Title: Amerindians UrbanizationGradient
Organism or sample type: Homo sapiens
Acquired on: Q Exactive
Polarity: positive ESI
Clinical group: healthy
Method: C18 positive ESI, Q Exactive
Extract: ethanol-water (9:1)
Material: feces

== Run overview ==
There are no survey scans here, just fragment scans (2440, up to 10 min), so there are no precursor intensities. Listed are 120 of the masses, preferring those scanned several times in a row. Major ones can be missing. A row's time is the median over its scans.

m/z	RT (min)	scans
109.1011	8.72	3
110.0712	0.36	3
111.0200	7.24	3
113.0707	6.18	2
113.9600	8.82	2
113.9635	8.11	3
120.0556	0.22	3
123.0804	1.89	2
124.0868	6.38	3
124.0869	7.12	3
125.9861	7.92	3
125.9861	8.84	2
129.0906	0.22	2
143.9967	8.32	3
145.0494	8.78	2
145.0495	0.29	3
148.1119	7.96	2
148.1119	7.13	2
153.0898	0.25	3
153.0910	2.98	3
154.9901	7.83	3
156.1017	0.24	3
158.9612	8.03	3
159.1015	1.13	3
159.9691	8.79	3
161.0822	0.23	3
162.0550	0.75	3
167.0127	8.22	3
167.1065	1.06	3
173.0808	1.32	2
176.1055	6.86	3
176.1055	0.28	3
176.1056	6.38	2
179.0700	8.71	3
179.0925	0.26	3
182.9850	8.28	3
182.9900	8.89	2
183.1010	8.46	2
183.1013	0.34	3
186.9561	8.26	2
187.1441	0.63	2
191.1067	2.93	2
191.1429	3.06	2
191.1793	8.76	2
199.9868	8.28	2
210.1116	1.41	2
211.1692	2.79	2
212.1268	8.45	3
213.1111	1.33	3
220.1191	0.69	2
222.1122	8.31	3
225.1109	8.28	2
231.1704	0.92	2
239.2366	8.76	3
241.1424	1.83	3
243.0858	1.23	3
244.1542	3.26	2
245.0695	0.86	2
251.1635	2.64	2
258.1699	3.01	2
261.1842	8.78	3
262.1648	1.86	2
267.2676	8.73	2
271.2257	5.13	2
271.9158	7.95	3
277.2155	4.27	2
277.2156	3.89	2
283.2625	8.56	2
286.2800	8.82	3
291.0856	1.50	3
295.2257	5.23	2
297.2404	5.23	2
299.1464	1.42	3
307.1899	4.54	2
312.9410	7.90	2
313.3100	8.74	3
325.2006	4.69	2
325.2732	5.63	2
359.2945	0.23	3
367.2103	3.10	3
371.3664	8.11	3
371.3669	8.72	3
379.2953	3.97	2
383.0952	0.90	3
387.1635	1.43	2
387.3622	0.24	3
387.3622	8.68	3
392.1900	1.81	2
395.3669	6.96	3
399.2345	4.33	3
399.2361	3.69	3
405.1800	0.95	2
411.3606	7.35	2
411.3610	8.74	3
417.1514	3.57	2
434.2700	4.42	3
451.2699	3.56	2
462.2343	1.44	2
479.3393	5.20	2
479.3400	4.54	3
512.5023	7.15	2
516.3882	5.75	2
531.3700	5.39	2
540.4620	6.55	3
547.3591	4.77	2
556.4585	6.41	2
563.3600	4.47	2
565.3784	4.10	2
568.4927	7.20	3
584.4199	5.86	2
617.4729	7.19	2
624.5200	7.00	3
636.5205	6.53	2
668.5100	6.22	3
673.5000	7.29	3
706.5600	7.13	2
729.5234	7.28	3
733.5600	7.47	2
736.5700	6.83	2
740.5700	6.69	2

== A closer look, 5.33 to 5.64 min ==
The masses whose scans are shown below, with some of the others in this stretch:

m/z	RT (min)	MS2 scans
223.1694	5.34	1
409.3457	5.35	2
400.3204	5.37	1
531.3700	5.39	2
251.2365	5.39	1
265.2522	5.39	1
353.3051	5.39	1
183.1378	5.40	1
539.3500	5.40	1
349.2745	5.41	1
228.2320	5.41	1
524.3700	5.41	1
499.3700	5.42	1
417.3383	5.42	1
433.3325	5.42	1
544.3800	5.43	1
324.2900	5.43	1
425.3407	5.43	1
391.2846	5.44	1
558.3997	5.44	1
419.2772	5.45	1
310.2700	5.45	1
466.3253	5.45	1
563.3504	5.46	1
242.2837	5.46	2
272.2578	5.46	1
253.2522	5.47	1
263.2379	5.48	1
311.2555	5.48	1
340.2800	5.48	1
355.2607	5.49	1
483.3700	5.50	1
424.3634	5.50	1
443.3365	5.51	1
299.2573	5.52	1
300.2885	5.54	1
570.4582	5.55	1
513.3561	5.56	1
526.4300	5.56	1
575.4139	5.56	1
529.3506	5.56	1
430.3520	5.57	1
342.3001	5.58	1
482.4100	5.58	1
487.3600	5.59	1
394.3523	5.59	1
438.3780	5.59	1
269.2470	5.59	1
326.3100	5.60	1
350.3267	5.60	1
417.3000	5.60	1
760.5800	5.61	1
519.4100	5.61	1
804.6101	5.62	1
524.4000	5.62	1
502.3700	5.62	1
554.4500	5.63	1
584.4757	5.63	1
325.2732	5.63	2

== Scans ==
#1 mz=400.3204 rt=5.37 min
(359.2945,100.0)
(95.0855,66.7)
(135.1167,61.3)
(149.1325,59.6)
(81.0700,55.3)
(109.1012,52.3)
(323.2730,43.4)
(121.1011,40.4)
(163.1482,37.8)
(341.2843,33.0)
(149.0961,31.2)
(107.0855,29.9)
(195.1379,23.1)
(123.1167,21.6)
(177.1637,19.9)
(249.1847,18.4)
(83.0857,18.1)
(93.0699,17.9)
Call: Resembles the [M+H]+ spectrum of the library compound (CC(CCC(=O)O)C1CCC2C3CCC4CC(NCC(=O)O)CCC4(C)C3CCC12C, m/z 434.3265); the precursor differs by -H2O2. So [M+H]+ of C26H41NO2. Likely change: H2O2 fewer. The formula is firmer than the structure.
Fragment ions:
  359.2945: C24H39O2+ (C2H3N lost)
  341.2843: C24H37O+ (C2H5NO lost)
  323.2730: C24H35+ (C2H7NO2 lost)
  249.1847: C16H25O2+
  195.1379: C12H19O2+
  177.1637: C13H21+
  163.1482: C12H19+
  149.1325: C11H17+
  123.1167: C9H15+
  109.1012: C8H13+
  107.0855: C8H11+
  95.0855: C7H11+
  93.0699: C7H9+
  83.0857: C6H11+
  81.0700: C6H9+

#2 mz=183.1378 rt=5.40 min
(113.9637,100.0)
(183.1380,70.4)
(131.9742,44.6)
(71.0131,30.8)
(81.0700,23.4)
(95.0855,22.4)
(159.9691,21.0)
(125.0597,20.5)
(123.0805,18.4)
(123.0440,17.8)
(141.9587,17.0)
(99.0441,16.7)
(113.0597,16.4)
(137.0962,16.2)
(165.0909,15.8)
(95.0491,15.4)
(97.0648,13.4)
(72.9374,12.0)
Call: Likely formula C11H18O2 ([M+H]+, ion C11H19O2+).
Fragment ions:
  183.1380: C11H19O2+ precursor
  137.0962: C9H13O+ (C2H6O lost)
  125.0597: C7H9O2+ (C4H10 lost)
  113.0597: C6H9O2+ (C5H10 lost)
  99.0441: C5H7O2+ (C6H12 lost)
  97.0648: C6H9O+ (C5H10O lost)
  95.0855: C7H11+ (C4H8O2 lost)
  95.0491: C6H7O+ (C5H12O lost)
  81.0700: C6H9+
  71.0131: C3H3O2+

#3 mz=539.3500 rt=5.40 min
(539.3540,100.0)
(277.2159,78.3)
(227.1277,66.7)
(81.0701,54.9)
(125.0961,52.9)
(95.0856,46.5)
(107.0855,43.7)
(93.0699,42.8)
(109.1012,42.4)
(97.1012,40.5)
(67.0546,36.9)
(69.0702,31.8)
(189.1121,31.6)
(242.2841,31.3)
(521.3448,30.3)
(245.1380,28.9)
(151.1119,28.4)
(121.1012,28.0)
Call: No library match. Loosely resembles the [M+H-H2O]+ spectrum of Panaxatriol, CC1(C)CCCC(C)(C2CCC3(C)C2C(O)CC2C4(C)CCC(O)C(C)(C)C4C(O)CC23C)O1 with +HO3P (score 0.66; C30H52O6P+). Candidate ion formulas, none certain: C29H51N2O5S+ 0.25. Low-mass fragments fit 151.1119 C10H15O+, 109.1012 C8H13+, 107.0855 C8H11+, 97.1012 C7H13+, 95.0856 C7H11+, 93.0699 C7H9+, 81.0701 C6H9+, 69.0702 C5H9+, 67.0546 C5H7+.

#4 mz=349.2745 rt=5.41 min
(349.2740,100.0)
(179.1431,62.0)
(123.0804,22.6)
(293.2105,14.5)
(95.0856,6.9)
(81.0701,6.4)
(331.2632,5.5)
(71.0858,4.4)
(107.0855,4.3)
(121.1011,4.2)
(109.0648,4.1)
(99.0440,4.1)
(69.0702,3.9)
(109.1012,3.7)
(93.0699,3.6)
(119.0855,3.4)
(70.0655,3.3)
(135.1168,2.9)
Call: Tentatively 12,15-Epoxy-13,14-dimethyleicosa-10,12,14-trienoic acid, CCCCCc1oc(C=CCCCCCCCCC(=O)O)c(C)c1C or a related isomer (C22H36O3, [M+H]+).
Fragment ions:
  349.2740: C22H37O3+ precursor
  331.2632: C22H35O2+ (H2O lost)
  293.2105: C18H29O3+ (C4H8 lost)
  179.1431: C12H19O+
  119.0855: C9H11+
  109.1012: C8H13+
  109.0648: C7H9O+
  107.0855: C8H11+
  99.0440: C5H7O2+
  95.0856: C7H11+
  93.0699: C7H9+
  81.0701: C6H9+
  71.0858: C5H11+
  69.0702: C5H9+

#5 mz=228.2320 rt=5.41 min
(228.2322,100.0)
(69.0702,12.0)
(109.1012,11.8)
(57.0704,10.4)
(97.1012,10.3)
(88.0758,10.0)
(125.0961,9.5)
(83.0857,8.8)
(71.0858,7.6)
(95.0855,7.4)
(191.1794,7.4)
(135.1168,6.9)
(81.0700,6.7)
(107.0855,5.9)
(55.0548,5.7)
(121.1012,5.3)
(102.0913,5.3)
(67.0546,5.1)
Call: Ion formula probably C14H30NO+. This scan alone may not settle the call.
Fragment ions:
  228.2322: C14H30NO+ precursor
  109.1012: C8H13+
  107.0855: C8H11+
  102.0913: C5H12NO+
  97.1012: C7H13+
  95.0855: C7H11+
  88.0758: C4H10NO+
  83.0857: C6H11+
  81.0700: C6H9+
  71.0858: C5H11+
  69.0702: C5H9+
  67.0546: C5H7+
  57.0704: C4H9+
  55.0548: C4H7+
Possible structures for C14H29NO [M+H]+ (probability):
  Tetradecanamide, CCCCCCCCCCCCCC(N)=O (19%)
  none of these (81%)

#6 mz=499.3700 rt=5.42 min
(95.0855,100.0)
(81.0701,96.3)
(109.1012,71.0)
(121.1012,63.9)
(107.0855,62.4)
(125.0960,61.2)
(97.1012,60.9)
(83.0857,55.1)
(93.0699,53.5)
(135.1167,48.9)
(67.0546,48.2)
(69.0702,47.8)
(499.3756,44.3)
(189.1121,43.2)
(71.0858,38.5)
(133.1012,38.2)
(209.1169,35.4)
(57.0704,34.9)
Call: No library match. No confident formula. Low-mass fragments fit 109.1012 C8H13+, 107.0855 C8H11+, 97.1012 C7H13+, 95.0855 C7H11+, 93.0699 C7H9+, 83.0857 C6H11+, 81.0701 C6H9+, 71.0858 C5H11+, 69.0702 C5H9+, 67.0546 C5H7+, 57.0704 C4H9+.

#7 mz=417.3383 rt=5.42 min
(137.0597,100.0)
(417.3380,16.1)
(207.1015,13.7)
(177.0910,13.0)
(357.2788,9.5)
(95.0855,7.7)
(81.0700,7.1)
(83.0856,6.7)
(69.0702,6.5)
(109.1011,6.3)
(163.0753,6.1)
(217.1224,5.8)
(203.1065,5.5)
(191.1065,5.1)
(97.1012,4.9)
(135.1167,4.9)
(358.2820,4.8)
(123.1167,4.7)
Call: Ion C27H45O3+; neutral C27H44O3, RDBE 6; structure open.
Fragment ions:
  417.3380: C27H45O3+ precursor
  357.2788: C24H37O2+ (C3H8O lost)
  217.1224: C14H17O2+
  207.1015: C12H15O3+
  203.1065: C13H15O2+
  191.1065: C12H15O2+
  177.0910: C11H13O2+
  163.0753: C10H11O2+
  137.0597: C8H9O2+
  123.1167: C9H15+
  109.1011: C8H13+
  97.1012: C7H13+
  95.0855: C7H11+
  83.0856: C6H11+
  81.0700: C6H9+
  69.0702: C5H9+

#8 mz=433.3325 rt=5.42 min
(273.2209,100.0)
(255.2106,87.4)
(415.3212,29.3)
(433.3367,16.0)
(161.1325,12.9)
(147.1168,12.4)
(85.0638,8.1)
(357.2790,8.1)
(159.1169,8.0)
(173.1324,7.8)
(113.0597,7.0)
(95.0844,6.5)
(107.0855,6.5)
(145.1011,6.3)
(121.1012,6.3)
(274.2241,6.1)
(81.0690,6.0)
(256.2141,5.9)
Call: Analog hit: Tigogenin | CC1CCC2(OC1)OC1CC3C4CCC5CC(O)CCC5(C)C4CCC3(C)C1C2C | [M+H]+ | delta +15.9949 | +O. Likely C27H44O4, observed as [M+H]+. Most simply an extra oxygen (hydroxylated or oxidized form), position undetermined. Treat the relationship as a lead only.
Fragment ions:
  273.2209: C19H29O+
  255.2106: C19H27+
  173.1324: C13H17+
  161.1325: C12H17+
  159.1169: C12H15+
  147.1168: C11H15+
  145.1011: C11H13+
  107.0855: C8H11+
  81.0690: C6H9+

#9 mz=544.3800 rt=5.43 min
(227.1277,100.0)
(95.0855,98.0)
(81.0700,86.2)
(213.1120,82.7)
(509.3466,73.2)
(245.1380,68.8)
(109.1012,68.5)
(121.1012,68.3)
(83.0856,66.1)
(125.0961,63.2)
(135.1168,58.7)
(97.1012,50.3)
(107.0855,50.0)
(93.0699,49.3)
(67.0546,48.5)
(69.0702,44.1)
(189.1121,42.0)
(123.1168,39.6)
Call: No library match. No confident formula. Low-mass fragments fit 123.1168 C9H15+, 109.1012 C8H13+, 107.0855 C8H11+, 97.1012 C7H13+, 95.0855 C7H11+, 93.0699 C7H9+, 83.0856 C6H11+, 81.0700 C6H9+, 69.0702 C5H9+, 67.0546 C5H7+.

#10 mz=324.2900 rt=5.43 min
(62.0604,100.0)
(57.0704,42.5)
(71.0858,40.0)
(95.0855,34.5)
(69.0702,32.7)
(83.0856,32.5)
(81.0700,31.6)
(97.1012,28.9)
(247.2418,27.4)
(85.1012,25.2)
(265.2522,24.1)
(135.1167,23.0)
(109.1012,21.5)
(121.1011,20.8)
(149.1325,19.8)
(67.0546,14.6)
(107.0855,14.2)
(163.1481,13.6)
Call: N-acylethanolamine; NAE 18:2; C20H37NO2; [M+H]+.
Fragment ions:
  265.2522: C18H33O+ (C2H5NO lost)
  247.2418: C18H31+ (C2H7NO2 lost)
  163.1481: C12H19+
  149.1325: C11H17+
  109.1012: C8H13+
  107.0855: C8H11+
  97.1012: C7H13+
  95.0855: C7H11+
  85.1012: C6H13+
  83.0856: C6H11+
  81.0700: C6H9+
  71.0858: C5H11+
  69.0702: C5H9+
  67.0546: C5H7+
  62.0604: C2H8NO+
  57.0704: C4H9+

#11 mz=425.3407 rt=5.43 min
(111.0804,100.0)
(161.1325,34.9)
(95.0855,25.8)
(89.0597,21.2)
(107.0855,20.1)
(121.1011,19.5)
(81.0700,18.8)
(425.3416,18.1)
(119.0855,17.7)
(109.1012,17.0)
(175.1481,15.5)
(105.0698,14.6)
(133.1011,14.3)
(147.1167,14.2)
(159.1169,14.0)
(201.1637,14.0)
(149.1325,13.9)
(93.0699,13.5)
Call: Composition C29H45O2+; not identified further.
Fragment ions:
  425.3416: C29H45O2+ precursor
  201.1637: C15H21+
  175.1481: C13H19+
  161.1325: C12H17+
  159.1169: C12H15+
  149.1325: C11H17+
  147.1167: C11H15+
  119.0855: C9H11+
  111.0804: C7H11O+
  109.1012: C8H13+
  107.0855: C8H11+
  105.0698: C8H9+
  95.0855: C7H11+
  93.0699: C7H9+
  81.0700: C6H9+

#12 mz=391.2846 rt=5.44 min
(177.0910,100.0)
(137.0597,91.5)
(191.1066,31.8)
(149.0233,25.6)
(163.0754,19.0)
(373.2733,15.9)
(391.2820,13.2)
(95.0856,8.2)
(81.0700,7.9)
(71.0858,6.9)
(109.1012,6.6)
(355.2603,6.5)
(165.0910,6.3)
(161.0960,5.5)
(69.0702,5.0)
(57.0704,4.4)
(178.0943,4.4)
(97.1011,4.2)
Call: Composition C24H39O4+; not identified further.
Fragment ions:
  391.2820: C24H39O4+ precursor
  373.2733: C24H37O3+ (H2O lost)
  191.1066: C12H15O2+
  177.0910: C11H13O2+
  165.0910: C10H13O2+
  163.0754: C10H11O2+
  161.0960: C11H13O+
  149.0233: C8H5O3+
  137.0597: C8H9O2+
  109.1012: C8H13+
  97.1011: C7H13+
  95.0856: C7H11+
  81.0700: C6H9+
  71.0858: C5H11+
  69.0702: C5H9+
  57.0704: C4H9+

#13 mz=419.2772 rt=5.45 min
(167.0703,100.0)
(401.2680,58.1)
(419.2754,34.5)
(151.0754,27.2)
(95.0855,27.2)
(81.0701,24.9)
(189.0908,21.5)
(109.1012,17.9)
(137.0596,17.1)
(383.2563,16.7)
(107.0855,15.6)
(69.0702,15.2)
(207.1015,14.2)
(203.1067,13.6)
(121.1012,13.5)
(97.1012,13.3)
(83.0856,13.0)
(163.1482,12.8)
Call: Composition C25H39O5+; not identified further.
Fragment ions:
  419.2754: C25H39O5+ precursor
  401.2680: C25H37O4+ (H2O lost)
  383.2563: C25H35O3+ (2 H2O lost)
  207.1015: C12H15O3+
  203.1067: C13H15O2+
  189.0908: C12H13O2+
  167.0703: C9H11O3+
  163.1482: C12H19+
  151.0754: C9H11O2+
  137.0596: C8H9O2+
  109.1012: C8H13+
  107.0855: C8H11+
  97.1012: C7H13+
  95.0855: C7H11+
  83.0856: C6H11+
  81.0701: C6H9+
  69.0702: C5H9+

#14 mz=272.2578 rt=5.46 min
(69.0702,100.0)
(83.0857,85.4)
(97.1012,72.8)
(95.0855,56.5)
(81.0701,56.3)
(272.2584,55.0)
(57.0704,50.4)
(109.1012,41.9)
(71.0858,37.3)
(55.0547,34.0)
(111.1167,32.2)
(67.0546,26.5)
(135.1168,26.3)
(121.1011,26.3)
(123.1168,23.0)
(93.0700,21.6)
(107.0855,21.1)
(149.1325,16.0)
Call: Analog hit: FA 16:1 | [M+H]+ | delta +17.0265 | +H3N. Ion formula C16H34NO2+. Suggests ammonia added, most simply the ammonium adduct of the same compound. The formula is firmer than the structure.
Fragment ions:
  272.2584: C16H34NO2+ precursor
  149.1325: C11H17+
  123.1168: C9H15+
  111.1167: C8H15+
  109.1012: C8H13+
  107.0855: C8H11+
  97.1012: C7H13+
  95.0855: C7H11+
  93.0700: C7H9+
  83.0857: C6H11+
  81.0701: C6H9+
  71.0858: C5H11+
  69.0702: C5H9+
  67.0546: C5H7+
  57.0704: C4H9+
  55.0547: C4H7+

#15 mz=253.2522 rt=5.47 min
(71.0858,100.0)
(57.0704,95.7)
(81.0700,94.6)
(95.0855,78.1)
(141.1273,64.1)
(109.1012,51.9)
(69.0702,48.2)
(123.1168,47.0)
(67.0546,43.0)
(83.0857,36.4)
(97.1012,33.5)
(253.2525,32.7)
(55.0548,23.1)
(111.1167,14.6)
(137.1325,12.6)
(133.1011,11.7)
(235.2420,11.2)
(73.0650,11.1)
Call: Composition C17H33O+; not identified further.
Fragment ions:
  253.2525: C17H33O+ precursor
  235.2420: C17H31+ (H2O lost)
  141.1273: C9H17O+
  137.1325: C10H17+
  123.1168: C9H15+
  111.1167: C8H15+
  109.1012: C8H13+
  97.1012: C7H13+
  95.0855: C7H11+
  83.0857: C6H11+
  81.0700: C6H9+
  73.0650: C4H9O+
  71.0858: C5H11+
  69.0702: C5H9+
  67.0546: C5H7+
  57.0704: C4H9+
  55.0548: C4H7+

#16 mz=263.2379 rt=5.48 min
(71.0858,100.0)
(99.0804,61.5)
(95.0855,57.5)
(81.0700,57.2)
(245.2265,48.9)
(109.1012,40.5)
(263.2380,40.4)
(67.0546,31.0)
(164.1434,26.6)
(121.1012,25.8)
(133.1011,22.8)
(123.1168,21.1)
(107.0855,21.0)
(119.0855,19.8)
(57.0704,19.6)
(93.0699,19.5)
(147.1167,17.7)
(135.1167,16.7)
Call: Composition C18H31O+; not identified further.
Fragment ions:
  263.2380: C18H31O+ precursor
  245.2265: C18H29+ (H2O lost)
  147.1167: C11H15+
  123.1168: C9H15+
  119.0855: C9H11+
  109.1012: C8H13+
  107.0855: C8H11+
  99.0804: C6H11O+
  95.0855: C7H11+
  93.0699: C7H9+
  81.0700: C6H9+
  71.0858: C5H11+
  67.0546: C5H7+
  57.0704: C4H9+

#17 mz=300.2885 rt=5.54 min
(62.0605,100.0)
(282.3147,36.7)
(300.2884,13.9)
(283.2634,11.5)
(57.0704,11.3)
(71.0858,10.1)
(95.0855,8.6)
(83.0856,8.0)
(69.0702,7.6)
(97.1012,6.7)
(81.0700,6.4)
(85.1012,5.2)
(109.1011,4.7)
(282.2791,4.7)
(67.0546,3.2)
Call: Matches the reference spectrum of Palmitoylethanolamide. Formula C18H37NO2, ion [M+H]+, structure CCCCCCCCCCCCCCCC(=O)NCCO. Chain, branch and double-bond positions are not determined. (Organic acids and derivatives > Carboximidic acids and derivatives).
Fragment ions:
  300.2884: C18H38NO2+ precursor
  283.2634: C18H35O2+ (NH3 lost)
  282.2791: C18H36NO+ (H2O lost)
  109.1011: C8H13+
  97.1012: C7H13+
  95.0855: C7H11+
  85.1012: C6H13+
  83.0856: C6H11+
  81.0700: C6H9+
  71.0858: C5H11+
  69.0702: C5H9+
  67.0546: C5H7+
  62.0605: C2H8NO+
  57.0704: C4H9+

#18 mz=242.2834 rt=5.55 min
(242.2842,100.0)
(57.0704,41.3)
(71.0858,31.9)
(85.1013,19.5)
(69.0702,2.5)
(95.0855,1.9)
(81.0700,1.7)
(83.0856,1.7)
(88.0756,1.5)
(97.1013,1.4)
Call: Composition C16H36N+; not identified further. Likely class: Organonitrogen compounds.
Fragment ions:
  242.2842: C16H36N+ precursor
  85.1013: C6H13+
  83.0856: C6H11+
  71.0858: C5H11+
  69.0702: C5H9+
  57.0704: C4H9+

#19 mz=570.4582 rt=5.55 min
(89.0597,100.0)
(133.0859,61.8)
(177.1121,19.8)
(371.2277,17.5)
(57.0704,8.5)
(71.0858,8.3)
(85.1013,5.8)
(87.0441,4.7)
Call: Likely formula C29H60O9 ([M+NH4]+, ion C29H64NO9+). Likely class: Organooxygen compounds.
Fragment ions:
  371.2277: C16H35O9+
  177.1121: C8H17O4+
  89.0597: C4H9O2+
  87.0441: C4H7O2+
  85.1013: C6H13+
  71.0858: C5H11+
  57.0704: C4H9+
Possible structures for C29H60O9 [M+NH4]+ (probability):
  CCCCCCCCCCCC(C)OCCOCCOCCOCCOCCOCCOCCOCCO (26%)
  CCCCCCCCCCCCCOCCOCCOCCOCCOCCOCCOCCOCCO (14%)
  CCCCCCCCCCC(CC)OCCOCCOCCOCCOCCOCCOCCOCCO (in silico) (4%)
  CCCCCCC(CCCCCC)OCCOCCOCCOCCOCCOCCOCCOCCO (in silico) (3%)
  none of these (53%)

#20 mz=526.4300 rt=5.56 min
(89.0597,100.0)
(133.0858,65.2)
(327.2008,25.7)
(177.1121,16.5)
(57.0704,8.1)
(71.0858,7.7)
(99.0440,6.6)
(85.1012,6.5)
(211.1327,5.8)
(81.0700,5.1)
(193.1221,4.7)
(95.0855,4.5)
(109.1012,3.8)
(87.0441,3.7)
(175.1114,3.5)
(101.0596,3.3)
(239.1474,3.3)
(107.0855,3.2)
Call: Likely formula C27H56O8 ([M+NH4]+, ion C27H60NO8+). Likely class: Organooxygen compounds.
Fragment ions:
  327.2008: C14H31O8+
  211.1327: C12H19O3+
  193.1221: C12H17O2+
  99.0440: C5H7O2+
  95.0855: C7H11+
  85.1012: C6H13+
  81.0700: C6H9+
  71.0858: C5H11+
  57.0704: C4H9+
Possible structures for C27H56O8 [M+NH4]+ (probability):
  CCCCCCCCCCCCCOCCOCCOCCOCCOCCOCCOCCO (19%)
  CCCCCCCCCCCC(C)OCCOCCOCCOCCOCCOCCOCCO (in silico) (10%)
  none of these (71%)

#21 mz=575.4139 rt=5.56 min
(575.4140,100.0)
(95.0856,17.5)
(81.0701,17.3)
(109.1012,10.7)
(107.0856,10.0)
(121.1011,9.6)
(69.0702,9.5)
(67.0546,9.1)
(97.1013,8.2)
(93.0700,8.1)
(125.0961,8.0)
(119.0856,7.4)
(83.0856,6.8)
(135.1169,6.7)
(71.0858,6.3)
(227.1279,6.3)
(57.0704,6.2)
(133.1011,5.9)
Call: Appears at about the same time as scan 19, and together they fit one molecule, C29H60O9, as [M+NH4]+ there and [M+Na]+ here. That would make the ion C29H60NaO9+.
Fragment ions:
  575.4140: C29H60NaO9+ precursor
  227.1279: C12H19O4+
  119.0856: C9H11+
  109.1012: C8H13+
  107.0856: C8H11+
  97.1013: C7H13+
  95.0856: C7H11+
  93.0700: C7H9+
  83.0856: C6H11+
  81.0701: C6H9+
  71.0858: C5H11+
  69.0702: C5H9+
  67.0546: C5H7+
  57.0704: C4H9+

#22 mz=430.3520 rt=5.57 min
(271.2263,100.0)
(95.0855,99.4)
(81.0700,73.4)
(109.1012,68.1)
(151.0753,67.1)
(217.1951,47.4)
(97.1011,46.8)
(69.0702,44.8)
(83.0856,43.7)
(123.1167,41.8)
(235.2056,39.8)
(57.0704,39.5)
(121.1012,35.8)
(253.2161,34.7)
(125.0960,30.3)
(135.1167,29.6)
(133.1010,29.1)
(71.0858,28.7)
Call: Composition C24H48NO5+; not identified further. This ion alone may not settle the call.
Fragment ions:
  271.2263: C16H31O3+
  253.2161: C16H29O2+
  235.2056: C16H27O+
  217.1951: C16H25+
  151.0753: C9H11O2+
  123.1167: C9H15+
  109.1012: C8H13+
  97.1011: C7H13+
  95.0855: C7H11+
  83.0856: C6H11+
  81.0700: C6H9+
  71.0858: C5H11+
  69.0702: C5H9+
  57.0704: C4H9+

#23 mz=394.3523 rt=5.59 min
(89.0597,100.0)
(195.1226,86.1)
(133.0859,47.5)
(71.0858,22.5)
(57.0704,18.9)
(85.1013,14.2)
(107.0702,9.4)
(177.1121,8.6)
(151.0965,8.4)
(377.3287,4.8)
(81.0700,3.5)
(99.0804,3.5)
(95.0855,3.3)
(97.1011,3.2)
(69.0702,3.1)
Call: Likely formula C21H44O5 ([M+NH4]+, ion C21H48NO5+). Likely class: Organooxygen compounds.
Fragment ions:
  195.1226: C8H19O5+
  151.0965: C6H15O4+
  107.0702: C4H11O3+
  85.1013: C6H13+
  71.0858: C5H11+
  57.0704: C4H9+

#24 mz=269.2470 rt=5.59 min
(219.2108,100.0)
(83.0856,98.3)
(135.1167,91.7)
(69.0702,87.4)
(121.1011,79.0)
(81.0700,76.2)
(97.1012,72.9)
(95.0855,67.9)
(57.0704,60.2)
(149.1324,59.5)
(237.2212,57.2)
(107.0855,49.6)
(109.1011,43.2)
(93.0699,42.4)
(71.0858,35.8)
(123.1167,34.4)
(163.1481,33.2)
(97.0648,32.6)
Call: Composition C17H33O2+; not identified further. Likely class: Fatty Acyls.
Fragment ions:
  237.2212: C16H29O+ (CH4O lost)
  219.2108: C16H27+
  123.1167: C9H15+
  109.1011: C8H13+
  107.0855: C8H11+
  97.1012: C7H13+
  97.0648: C6H9O+
  95.0855: C7H11+
  93.0699: C7H9+
  83.0856: C6H11+
  81.0700: C6H9+
  71.0858: C5H11+
  69.0702: C5H9+
  57.0704: C4H9+
Possible structures for C17H34O3 [M+H-H2O]+ (probability):
  methyl 7-hydroxyhexadecanoate, CCCCCCCCCC(O)CCCCCC(=O)OC (7%)
  methyl 10-hydroxyhexadecanoate, CCCCCCC(O)CCCCCCCCC(=O)OC (7%)
  methyl 8-hydroxyhexadecanoate, CCCCCCCCC(O)CCCCCCC(=O)OC (6%)
  methyl 6-hydroxyhexadecanoate, CCCCCCCCCCC(O)CCCCC(=O)OC (5%)
  methyl 9-hydroxyhexadecanoate, CCCCCCCC(O)CCCCCCCC(=O)OC (3%)
  none of these (72%)

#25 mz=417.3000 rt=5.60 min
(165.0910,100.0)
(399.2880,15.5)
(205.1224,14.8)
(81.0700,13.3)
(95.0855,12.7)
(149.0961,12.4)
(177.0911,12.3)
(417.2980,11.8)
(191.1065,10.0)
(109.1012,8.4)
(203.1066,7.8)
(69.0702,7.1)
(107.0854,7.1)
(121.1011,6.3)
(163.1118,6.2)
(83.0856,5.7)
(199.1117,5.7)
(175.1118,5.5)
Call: Composition C26H41O4+; not identified further. Likely class: Prenol lipids.
Fragment ions:
  417.2980: C26H41O4+ precursor
  399.2880: C26H39O3+ (H2O lost)
  205.1224: C13H17O2+
  203.1066: C13H15O2+
  199.1117: C14H15O+
  191.1065: C12H15O2+
  177.0911: C11H13O2+
  175.1118: C12H15O+
  165.0910: C10H13O2+
  163.1118: C11H15O+
  149.0961: C10H13O+
  109.1012: C8H13+
  107.0854: C8H11+
  95.0855: C7H11+
  83.0856: C6H11+
  81.0700: C6H9+
  69.0702: C5H9+

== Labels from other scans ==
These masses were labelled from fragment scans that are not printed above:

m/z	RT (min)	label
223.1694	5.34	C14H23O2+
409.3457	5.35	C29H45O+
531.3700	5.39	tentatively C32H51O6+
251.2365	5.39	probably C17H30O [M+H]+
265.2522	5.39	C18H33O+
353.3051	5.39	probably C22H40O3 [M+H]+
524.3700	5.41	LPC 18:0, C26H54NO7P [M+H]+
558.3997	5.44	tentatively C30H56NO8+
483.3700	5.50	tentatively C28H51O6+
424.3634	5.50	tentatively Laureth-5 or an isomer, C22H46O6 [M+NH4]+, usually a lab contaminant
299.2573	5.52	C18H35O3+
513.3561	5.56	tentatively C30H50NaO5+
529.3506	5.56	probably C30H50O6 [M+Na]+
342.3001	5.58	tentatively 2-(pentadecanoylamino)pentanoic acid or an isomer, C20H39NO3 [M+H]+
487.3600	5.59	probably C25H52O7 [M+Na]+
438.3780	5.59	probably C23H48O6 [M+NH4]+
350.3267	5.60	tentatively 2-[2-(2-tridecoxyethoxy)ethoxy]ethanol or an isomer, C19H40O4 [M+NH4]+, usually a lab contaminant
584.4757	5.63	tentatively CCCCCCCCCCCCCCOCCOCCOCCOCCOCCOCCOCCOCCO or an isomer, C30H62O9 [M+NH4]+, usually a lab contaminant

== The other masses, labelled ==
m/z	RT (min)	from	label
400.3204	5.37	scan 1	probably C26H41NO2 [M+H]+
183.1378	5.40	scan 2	probably C11H18O2 [M+H]+
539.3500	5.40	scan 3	no label
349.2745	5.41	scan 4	tentatively 12,15-Epoxy-13,14-dimethyleicosa-10,12,14-trienoic acid or an isomer, C22H36O3 [M+H]+
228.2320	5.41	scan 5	tentatively C14H30NO+
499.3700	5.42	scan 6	no label
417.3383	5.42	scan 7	C27H45O3+
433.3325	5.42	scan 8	probably C27H44O4 [M+H]+
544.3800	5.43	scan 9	no label
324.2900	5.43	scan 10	NAE 18:2, C20H37NO2 [M+H]+
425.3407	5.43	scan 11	C29H45O2+
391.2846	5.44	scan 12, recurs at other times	C24H39O4+ (perhaps background, or a peak's tail)
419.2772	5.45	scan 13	C25H39O5+
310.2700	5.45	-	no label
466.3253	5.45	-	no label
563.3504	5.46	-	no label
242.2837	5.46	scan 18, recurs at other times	C16H36N+ (perhaps background, or a peak's tail)
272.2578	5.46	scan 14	C16H34NO2+
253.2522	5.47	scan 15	C17H33O+
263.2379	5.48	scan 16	C18H31O+
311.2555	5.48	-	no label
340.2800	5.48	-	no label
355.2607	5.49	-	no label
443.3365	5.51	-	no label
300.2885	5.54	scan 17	putatively Palmitoylethanolamide or an isomer, C18H37NO2 [M+H]+
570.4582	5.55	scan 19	probably C29H60O9 [M+NH4]+
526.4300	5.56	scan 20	probably C27H56O8 [M+NH4]+
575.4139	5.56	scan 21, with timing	probably [M+Na]+ of the molecule that gives 570.4582 (C29H60O9)
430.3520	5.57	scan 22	probably C24H48NO5+
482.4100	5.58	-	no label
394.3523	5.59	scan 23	probably C21H44O5 [M+NH4]+
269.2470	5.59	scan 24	C17H33O2+
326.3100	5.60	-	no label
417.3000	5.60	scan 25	C26H41O4+
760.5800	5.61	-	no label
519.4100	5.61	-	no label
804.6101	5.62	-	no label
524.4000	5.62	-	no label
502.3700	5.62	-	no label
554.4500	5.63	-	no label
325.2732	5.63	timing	probably [M+H-NH3]+ of the molecule that gives 342.3001 (tentatively 2-(pentadecanoylamino)pentanoic acid or an isomer)

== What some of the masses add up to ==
- At 5.55 min, 2 masses probably come from one molecule, C29H60O9: 570.4582 [M+NH4]+ and 575.4139 [M+Na]+.
- At 5.58 min, 2 masses probably come from one molecule, tentatively 2-(pentadecanoylamino)pentanoic acid or an isomer (C20H39NO3): 342.3001 [M+H]+ and 325.2732 [M+H-NH3]+.